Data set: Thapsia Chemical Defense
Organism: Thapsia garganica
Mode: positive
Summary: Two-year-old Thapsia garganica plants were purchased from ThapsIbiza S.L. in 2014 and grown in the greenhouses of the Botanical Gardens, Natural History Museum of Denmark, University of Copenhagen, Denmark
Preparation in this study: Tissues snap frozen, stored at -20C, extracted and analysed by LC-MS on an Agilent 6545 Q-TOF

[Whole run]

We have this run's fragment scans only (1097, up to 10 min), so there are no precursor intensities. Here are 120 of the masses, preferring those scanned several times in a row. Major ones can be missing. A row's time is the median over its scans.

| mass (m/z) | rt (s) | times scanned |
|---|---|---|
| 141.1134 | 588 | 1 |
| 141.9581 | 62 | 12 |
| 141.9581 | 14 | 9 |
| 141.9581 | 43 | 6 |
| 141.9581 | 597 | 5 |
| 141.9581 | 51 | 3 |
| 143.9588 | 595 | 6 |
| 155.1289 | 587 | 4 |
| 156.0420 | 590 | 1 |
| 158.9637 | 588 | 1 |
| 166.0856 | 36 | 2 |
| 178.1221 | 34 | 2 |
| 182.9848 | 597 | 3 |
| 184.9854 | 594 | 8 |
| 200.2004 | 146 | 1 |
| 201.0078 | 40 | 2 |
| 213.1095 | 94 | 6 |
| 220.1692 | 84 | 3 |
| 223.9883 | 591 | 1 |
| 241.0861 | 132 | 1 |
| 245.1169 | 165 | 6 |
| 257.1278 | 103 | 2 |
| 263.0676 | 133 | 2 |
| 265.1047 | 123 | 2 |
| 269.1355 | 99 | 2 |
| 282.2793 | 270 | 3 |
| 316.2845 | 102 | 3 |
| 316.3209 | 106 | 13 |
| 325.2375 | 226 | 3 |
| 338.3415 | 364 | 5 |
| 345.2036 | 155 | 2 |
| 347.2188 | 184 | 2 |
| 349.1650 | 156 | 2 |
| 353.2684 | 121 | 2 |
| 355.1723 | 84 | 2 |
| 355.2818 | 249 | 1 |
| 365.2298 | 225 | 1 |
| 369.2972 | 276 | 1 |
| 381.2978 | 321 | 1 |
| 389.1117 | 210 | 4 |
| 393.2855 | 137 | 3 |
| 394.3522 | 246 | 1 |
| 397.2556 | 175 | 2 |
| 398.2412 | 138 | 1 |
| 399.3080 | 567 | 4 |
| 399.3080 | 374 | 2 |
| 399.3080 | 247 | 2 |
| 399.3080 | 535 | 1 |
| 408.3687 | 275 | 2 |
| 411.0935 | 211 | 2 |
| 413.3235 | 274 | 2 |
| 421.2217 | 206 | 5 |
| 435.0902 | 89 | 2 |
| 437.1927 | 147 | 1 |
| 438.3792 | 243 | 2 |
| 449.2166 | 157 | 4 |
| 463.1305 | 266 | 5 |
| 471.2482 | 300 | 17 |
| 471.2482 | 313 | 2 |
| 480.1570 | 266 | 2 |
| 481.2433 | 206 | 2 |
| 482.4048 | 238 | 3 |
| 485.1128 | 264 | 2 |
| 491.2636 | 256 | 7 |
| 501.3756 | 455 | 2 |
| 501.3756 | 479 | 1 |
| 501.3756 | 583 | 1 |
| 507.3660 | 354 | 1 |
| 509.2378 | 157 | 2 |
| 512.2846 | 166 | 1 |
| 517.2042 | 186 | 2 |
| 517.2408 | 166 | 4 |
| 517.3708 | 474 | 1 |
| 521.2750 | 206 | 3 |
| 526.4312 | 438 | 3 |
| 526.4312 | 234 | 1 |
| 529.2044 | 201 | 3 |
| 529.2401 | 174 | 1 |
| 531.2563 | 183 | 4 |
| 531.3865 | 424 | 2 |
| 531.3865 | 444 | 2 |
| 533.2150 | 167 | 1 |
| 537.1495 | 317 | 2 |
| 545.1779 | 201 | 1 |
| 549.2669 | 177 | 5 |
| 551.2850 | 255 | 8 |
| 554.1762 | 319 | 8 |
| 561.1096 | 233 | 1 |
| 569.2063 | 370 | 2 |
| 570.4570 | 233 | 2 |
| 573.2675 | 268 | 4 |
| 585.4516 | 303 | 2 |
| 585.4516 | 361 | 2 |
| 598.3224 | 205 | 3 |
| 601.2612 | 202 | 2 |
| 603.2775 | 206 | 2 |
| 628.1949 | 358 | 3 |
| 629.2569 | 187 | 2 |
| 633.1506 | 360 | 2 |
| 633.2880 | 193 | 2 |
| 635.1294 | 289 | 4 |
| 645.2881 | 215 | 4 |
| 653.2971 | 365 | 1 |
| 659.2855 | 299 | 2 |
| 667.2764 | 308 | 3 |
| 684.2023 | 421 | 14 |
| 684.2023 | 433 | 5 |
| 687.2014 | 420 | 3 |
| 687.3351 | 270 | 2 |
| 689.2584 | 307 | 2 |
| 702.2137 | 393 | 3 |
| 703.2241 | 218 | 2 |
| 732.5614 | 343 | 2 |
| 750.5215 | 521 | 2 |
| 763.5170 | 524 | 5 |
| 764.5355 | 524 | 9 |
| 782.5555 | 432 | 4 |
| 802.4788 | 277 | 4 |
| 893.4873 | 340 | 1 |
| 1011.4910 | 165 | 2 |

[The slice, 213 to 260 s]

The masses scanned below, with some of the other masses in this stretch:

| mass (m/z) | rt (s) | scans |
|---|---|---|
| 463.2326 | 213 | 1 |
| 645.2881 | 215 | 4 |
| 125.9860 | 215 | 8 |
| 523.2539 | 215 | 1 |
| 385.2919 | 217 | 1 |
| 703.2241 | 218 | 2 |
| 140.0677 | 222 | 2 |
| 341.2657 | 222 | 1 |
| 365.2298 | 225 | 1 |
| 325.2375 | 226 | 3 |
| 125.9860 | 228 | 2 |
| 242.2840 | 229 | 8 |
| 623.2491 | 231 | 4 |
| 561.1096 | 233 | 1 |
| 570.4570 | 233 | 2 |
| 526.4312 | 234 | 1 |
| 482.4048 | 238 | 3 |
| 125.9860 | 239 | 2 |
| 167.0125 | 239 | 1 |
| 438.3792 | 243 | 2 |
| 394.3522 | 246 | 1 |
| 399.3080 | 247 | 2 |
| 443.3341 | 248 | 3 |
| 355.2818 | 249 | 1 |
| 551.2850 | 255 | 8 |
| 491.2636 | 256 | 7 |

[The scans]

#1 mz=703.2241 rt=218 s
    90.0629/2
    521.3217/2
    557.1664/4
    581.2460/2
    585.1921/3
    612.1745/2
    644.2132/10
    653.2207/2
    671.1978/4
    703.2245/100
Losses from the precursor: CH4O to 671.1978, C6H10O4 to 557.1664.

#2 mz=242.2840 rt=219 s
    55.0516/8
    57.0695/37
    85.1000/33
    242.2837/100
Ion formula C16H36N+; adduct and structure open. (p = 1.00) Class: Organonitrogen compounds.

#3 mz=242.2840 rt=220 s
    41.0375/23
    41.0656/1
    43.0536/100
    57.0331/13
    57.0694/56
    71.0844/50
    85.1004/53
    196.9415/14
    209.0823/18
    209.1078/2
Ion formula C16H36N+; adduct and structure open. (p = 1.00) Class: Organonitrogen compounds.

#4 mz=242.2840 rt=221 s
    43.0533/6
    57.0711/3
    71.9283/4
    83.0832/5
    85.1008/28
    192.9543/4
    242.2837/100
Ion formula C16H36N+; adduct and structure open. (p = 1.00) Class: Organonitrogen compounds.

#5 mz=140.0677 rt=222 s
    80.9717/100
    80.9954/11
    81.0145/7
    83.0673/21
Reads as inorganic or metal-containing ion. This scan alone may not settle the call. (p = 0.72)

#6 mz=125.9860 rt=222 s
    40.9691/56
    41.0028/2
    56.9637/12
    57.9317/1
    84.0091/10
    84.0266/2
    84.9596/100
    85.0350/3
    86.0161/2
Reads as inorganic or metal-containing ion. (p = 0.80)

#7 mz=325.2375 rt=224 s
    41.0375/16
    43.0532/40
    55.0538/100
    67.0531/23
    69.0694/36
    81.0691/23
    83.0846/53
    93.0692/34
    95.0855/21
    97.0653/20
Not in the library, but it fragments like 10-Gingerol (CCCCCCCCCC(O)CC(=O)CCc1ccc(O)c(OC)c1) offset by -26.0157 = -C2H2. So [M+H]+ of C19H32O4. The scaffold is a hypothesis.

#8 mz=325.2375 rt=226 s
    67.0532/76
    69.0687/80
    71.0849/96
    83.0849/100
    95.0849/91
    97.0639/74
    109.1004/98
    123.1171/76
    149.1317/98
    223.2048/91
Ion formula C19H33O4+; adduct and structure open. (p = 0.99)

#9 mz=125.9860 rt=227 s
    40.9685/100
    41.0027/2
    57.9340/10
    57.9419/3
Reads as inorganic or metal-containing ion. This scan alone may not settle the call. (p = 0.69)

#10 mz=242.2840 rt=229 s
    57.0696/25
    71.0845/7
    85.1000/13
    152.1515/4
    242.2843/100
Ion formula C16H36N+; adduct and structure open. (p = 1.00) Class: Organonitrogen compounds.

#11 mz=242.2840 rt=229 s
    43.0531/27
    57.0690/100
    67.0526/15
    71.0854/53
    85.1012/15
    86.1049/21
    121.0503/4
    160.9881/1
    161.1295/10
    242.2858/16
Ion formula C16H36N+; adduct and structure open. (p = 1.00) Class: Organonitrogen compounds.

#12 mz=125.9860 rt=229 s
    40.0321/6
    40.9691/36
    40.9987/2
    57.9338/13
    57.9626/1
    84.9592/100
Reads as inorganic or metal-containing ion. This scan alone may not settle the call. (p = 0.67)

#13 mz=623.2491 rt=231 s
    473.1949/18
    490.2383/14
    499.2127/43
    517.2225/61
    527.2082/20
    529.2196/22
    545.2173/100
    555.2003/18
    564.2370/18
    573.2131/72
Best ion formula, uncertain: C35H35N4O7+. (p = 0.59) Class: Tetrapyrroles and derivatives.

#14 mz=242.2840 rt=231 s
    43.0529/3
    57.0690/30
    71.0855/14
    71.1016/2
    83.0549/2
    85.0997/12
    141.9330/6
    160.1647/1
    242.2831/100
Ion formula C16H36N+; adduct and structure open. (p = 1.00) Class: Organonitrogen compounds.

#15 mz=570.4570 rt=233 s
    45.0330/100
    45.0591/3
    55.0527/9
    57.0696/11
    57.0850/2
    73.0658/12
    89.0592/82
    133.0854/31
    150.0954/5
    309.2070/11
Best ion formula, uncertain: C29H64NO9+. (p = 0.66). Class: Organooxygen compounds.
Ranked candidates for C29H60O9 [M+NH4]+: CCCCCCCCCCCCCOCCOCCOCCOCCOCCOCCOCCOCCO, p=15% | CC(C)CCCCCCCCCCOCCOCCOCCOCCOCCOCCOCCOCCO, p=3% | none of these, p=82%

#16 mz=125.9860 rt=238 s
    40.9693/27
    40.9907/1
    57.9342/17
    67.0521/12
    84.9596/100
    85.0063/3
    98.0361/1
Reads as inorganic or metal-containing ion. This scan alone may not settle the call. (p = 0.76)

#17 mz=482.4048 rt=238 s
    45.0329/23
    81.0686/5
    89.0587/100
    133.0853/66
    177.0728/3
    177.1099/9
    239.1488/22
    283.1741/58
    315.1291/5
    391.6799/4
C25H56NO7+; most likely C25H52O7 as [M+NH4]+. No structure assigned. (p = 0.86). Class: Organooxygen compounds.
Ranked candidates for C25H52O7 [M+NH4]+: CCCCCCCCCCCCCOCCOCCOCCOCCOCCOCCO, p=14% | CCCCCCCCCCCC(C)OCCOCCOCCOCCOCCOCCO (in silico), p=8% | none of these, p=78%

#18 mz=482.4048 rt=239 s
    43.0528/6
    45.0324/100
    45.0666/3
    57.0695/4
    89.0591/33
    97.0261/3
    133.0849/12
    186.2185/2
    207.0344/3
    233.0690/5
Best ion formula, uncertain: C25H56NO7+. (p = 0.64).
Ranked candidates for C25H52O7 [M+NH4]+: CCCCCCCCCCCCCOCCOCCOCCOCCOCCOCCO, p=30% | none of these, p=70%

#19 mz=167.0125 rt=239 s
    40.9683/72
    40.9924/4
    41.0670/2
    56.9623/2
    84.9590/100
Reads as inorganic or metal-containing ion. This scan alone may not settle the call. (p = 0.60)

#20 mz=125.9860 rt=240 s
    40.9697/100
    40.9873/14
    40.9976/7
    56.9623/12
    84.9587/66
Reads as inorganic or metal-containing ion. (p = 0.80)

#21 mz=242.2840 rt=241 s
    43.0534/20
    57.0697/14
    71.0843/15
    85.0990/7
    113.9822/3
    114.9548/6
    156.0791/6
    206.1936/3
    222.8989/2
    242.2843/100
Ion formula C16H36N+; adduct and structure open. This scan alone may not settle the call. (p = 0.98)

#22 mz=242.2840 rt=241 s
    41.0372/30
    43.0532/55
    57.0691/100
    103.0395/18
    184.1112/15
Ion formula C16H36N+; adduct and structure open. (p = 1.00) Class: Organonitrogen compounds.

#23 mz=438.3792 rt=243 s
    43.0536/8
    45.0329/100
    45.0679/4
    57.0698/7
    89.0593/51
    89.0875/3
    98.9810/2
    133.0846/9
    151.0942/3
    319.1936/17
C23H52NO6+; most likely C23H48O6 as [M+NH4]+. No structure assigned. (p = 0.94).
Ranked candidates for C23H48O6 [M+NH4]+: 2-[2-[2-[2-(2-tridecoxyethoxy)ethoxy]ethoxy]ethoxy]ethanol, CCCCCCCCCCCCCOCCOCCOCCOCCOCCO, p=45% | none of these, p=55%

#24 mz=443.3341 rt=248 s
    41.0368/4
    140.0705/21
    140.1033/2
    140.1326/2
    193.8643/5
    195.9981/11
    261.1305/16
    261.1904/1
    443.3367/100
Best ion formula, uncertain: C23H48NaO6+. Another ion of the same compound would help confirm this.

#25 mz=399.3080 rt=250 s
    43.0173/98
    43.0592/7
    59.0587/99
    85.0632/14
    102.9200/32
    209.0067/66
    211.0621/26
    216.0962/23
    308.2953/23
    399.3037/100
Best ion formula, uncertain: C21H44NaO5+. Another ion of the same compound would help confirm this.

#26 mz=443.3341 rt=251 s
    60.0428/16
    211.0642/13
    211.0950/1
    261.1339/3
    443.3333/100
Best ion formula, uncertain: C23H48NaO6+. Another ion of the same compound would help confirm this.

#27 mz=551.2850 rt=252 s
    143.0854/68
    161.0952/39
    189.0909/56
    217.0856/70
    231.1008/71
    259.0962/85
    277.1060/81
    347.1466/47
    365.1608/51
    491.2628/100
Losses from the precursor: C2H4O2 to 491.2628. Best ion formula, uncertain: C29H43O10+. (p = 0.78)

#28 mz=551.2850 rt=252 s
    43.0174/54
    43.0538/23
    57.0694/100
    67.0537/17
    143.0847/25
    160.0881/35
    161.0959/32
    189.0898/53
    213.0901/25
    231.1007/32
Best ion formula, uncertain: C29H43O10+. (p = 0.81)

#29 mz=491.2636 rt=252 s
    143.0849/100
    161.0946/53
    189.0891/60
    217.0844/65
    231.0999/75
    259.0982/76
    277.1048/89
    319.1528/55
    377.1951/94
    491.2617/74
C27H39O8+; most likely C27H38O8 as [M+H]+. No structure assigned. This scan alone may not settle the call. (p = 0.76)

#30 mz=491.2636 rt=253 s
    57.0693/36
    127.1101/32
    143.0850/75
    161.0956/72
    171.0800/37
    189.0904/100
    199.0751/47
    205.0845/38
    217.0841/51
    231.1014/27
C27H39O8+; most likely C27H38O8 as [M+H]+. No structure assigned. This scan alone may not settle the call. (p = 0.76)

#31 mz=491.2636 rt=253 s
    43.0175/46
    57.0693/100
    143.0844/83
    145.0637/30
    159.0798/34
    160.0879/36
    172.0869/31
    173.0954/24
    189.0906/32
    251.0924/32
C27H39O8+; most likely C27H38O8 as [M+H]+. No structure assigned. (p = 0.79)

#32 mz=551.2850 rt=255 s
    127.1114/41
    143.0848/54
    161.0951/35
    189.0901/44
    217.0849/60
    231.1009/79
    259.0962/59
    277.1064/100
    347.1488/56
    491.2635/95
Losses from the precursor: C2H4O2 to 491.2635. Best ion formula, uncertain: C29H43O10+. (p = 0.78)

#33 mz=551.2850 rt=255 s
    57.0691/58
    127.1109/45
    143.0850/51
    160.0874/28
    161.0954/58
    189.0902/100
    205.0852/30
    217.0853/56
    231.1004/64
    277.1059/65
C29H43O10+; most likely C29H42O10 as [M+H]+. No structure assigned. (p = 0.81).
Ranked candidates for C29H44O11 [M+H-H2O]+: CCCCCCCC(=O)OC1C(O)C(C)=C2C1C(C)(OC(C)=O)CC(OC(=O)CCC)C1(O)C2OC(=O)C1(C)O, p=11% | none of these, p=89%

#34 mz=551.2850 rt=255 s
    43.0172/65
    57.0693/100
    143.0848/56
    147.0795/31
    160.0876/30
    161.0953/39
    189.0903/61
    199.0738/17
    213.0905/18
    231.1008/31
Best ion formula, uncertain: C29H43O10+. (p = 0.81)

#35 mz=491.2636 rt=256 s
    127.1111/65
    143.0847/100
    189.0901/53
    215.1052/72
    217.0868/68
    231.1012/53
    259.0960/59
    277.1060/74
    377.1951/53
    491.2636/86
C27H39O8+; most likely C27H38O8 as [M+H]+. No structure assigned. (p = 0.76)

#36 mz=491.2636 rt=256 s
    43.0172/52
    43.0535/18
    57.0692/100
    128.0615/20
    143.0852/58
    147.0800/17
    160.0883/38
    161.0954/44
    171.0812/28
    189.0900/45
C27H39O8+; most likely C27H38O8 as [M+H]+. No structure assigned. (p = 0.79)

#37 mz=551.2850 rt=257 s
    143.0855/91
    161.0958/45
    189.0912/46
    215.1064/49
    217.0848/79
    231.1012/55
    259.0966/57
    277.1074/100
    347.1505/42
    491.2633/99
Losses from the precursor: C2H4O2 to 491.2633. Best ion formula, uncertain: C29H43O10+. (p = 0.78)

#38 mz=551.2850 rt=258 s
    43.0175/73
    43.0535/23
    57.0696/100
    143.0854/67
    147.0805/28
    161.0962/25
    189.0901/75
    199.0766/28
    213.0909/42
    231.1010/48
Best ion formula, uncertain: C29H43O10+. (p = 0.81)

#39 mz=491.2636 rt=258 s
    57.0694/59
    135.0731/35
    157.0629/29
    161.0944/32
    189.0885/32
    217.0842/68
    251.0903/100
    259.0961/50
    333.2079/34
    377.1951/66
C27H39O8+; most likely C27H38O8 as [M+H]+. No structure assigned. This scan alone may not settle the call. (p = 0.76)

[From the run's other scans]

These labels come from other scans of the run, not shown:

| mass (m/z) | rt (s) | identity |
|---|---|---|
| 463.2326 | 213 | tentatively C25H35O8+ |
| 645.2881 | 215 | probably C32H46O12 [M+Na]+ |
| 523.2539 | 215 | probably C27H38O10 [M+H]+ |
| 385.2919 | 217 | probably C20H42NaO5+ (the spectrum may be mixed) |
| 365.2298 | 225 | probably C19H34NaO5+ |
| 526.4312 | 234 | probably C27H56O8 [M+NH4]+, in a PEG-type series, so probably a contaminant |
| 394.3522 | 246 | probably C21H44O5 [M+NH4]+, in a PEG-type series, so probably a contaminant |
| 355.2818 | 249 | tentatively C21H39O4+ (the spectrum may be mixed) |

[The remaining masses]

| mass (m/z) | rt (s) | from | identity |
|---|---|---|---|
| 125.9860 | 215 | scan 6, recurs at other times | probably an inorganic or metal-containing ion (perhaps background, or a peak's tail) |
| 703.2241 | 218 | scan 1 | unknown |
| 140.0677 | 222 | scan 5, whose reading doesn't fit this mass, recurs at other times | unknown (perhaps background, or a peak's tail) |
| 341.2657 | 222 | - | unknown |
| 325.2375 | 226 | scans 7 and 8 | probably C19H32O4 [M+H]+ |
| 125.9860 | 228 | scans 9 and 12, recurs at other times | probably an inorganic or metal-containing ion (perhaps background, or a peak's tail) |
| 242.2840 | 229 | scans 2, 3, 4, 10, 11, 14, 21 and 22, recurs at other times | C16H36N+ (perhaps background, or a peak's tail) |
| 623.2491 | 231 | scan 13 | tentatively C35H35N4O7+ |
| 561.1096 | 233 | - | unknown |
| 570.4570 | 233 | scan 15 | tentatively C29H64NO9+, in a PEG-type series, so probably a contaminant |
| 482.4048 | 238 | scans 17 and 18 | probably C25H52O7 [M+NH4]+, in a PEG-type series, so probably a contaminant |
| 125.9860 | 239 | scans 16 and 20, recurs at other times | probably an inorganic or metal-containing ion (perhaps background, or a peak's tail) |
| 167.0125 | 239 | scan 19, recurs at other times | probably an inorganic or metal-containing ion (perhaps background, or a peak's tail) |
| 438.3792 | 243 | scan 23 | probably C23H48O6 [M+NH4]+, in a PEG-type series, so probably a contaminant |
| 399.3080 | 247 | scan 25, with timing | probably [M+Na]+ of the molecule that gives 394.3522 (C21H44O5), in a PEG-type series, so probably a contaminant |
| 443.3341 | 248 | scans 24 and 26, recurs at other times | tentatively C23H48NaO6+ (perhaps background, or a peak's tail) |
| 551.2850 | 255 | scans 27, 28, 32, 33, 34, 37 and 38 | probably C29H42O10 [M+H]+ |
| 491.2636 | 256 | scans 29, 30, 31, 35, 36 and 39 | probably C27H38O8 [M+H]+ |

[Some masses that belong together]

- At 246 s, 2 masses probably come from one molecule, C21H44O5, in a PEG-type series, so probably a contaminant: 394.3522 [M+NH4]+ and 399.3080 [M+Na]+.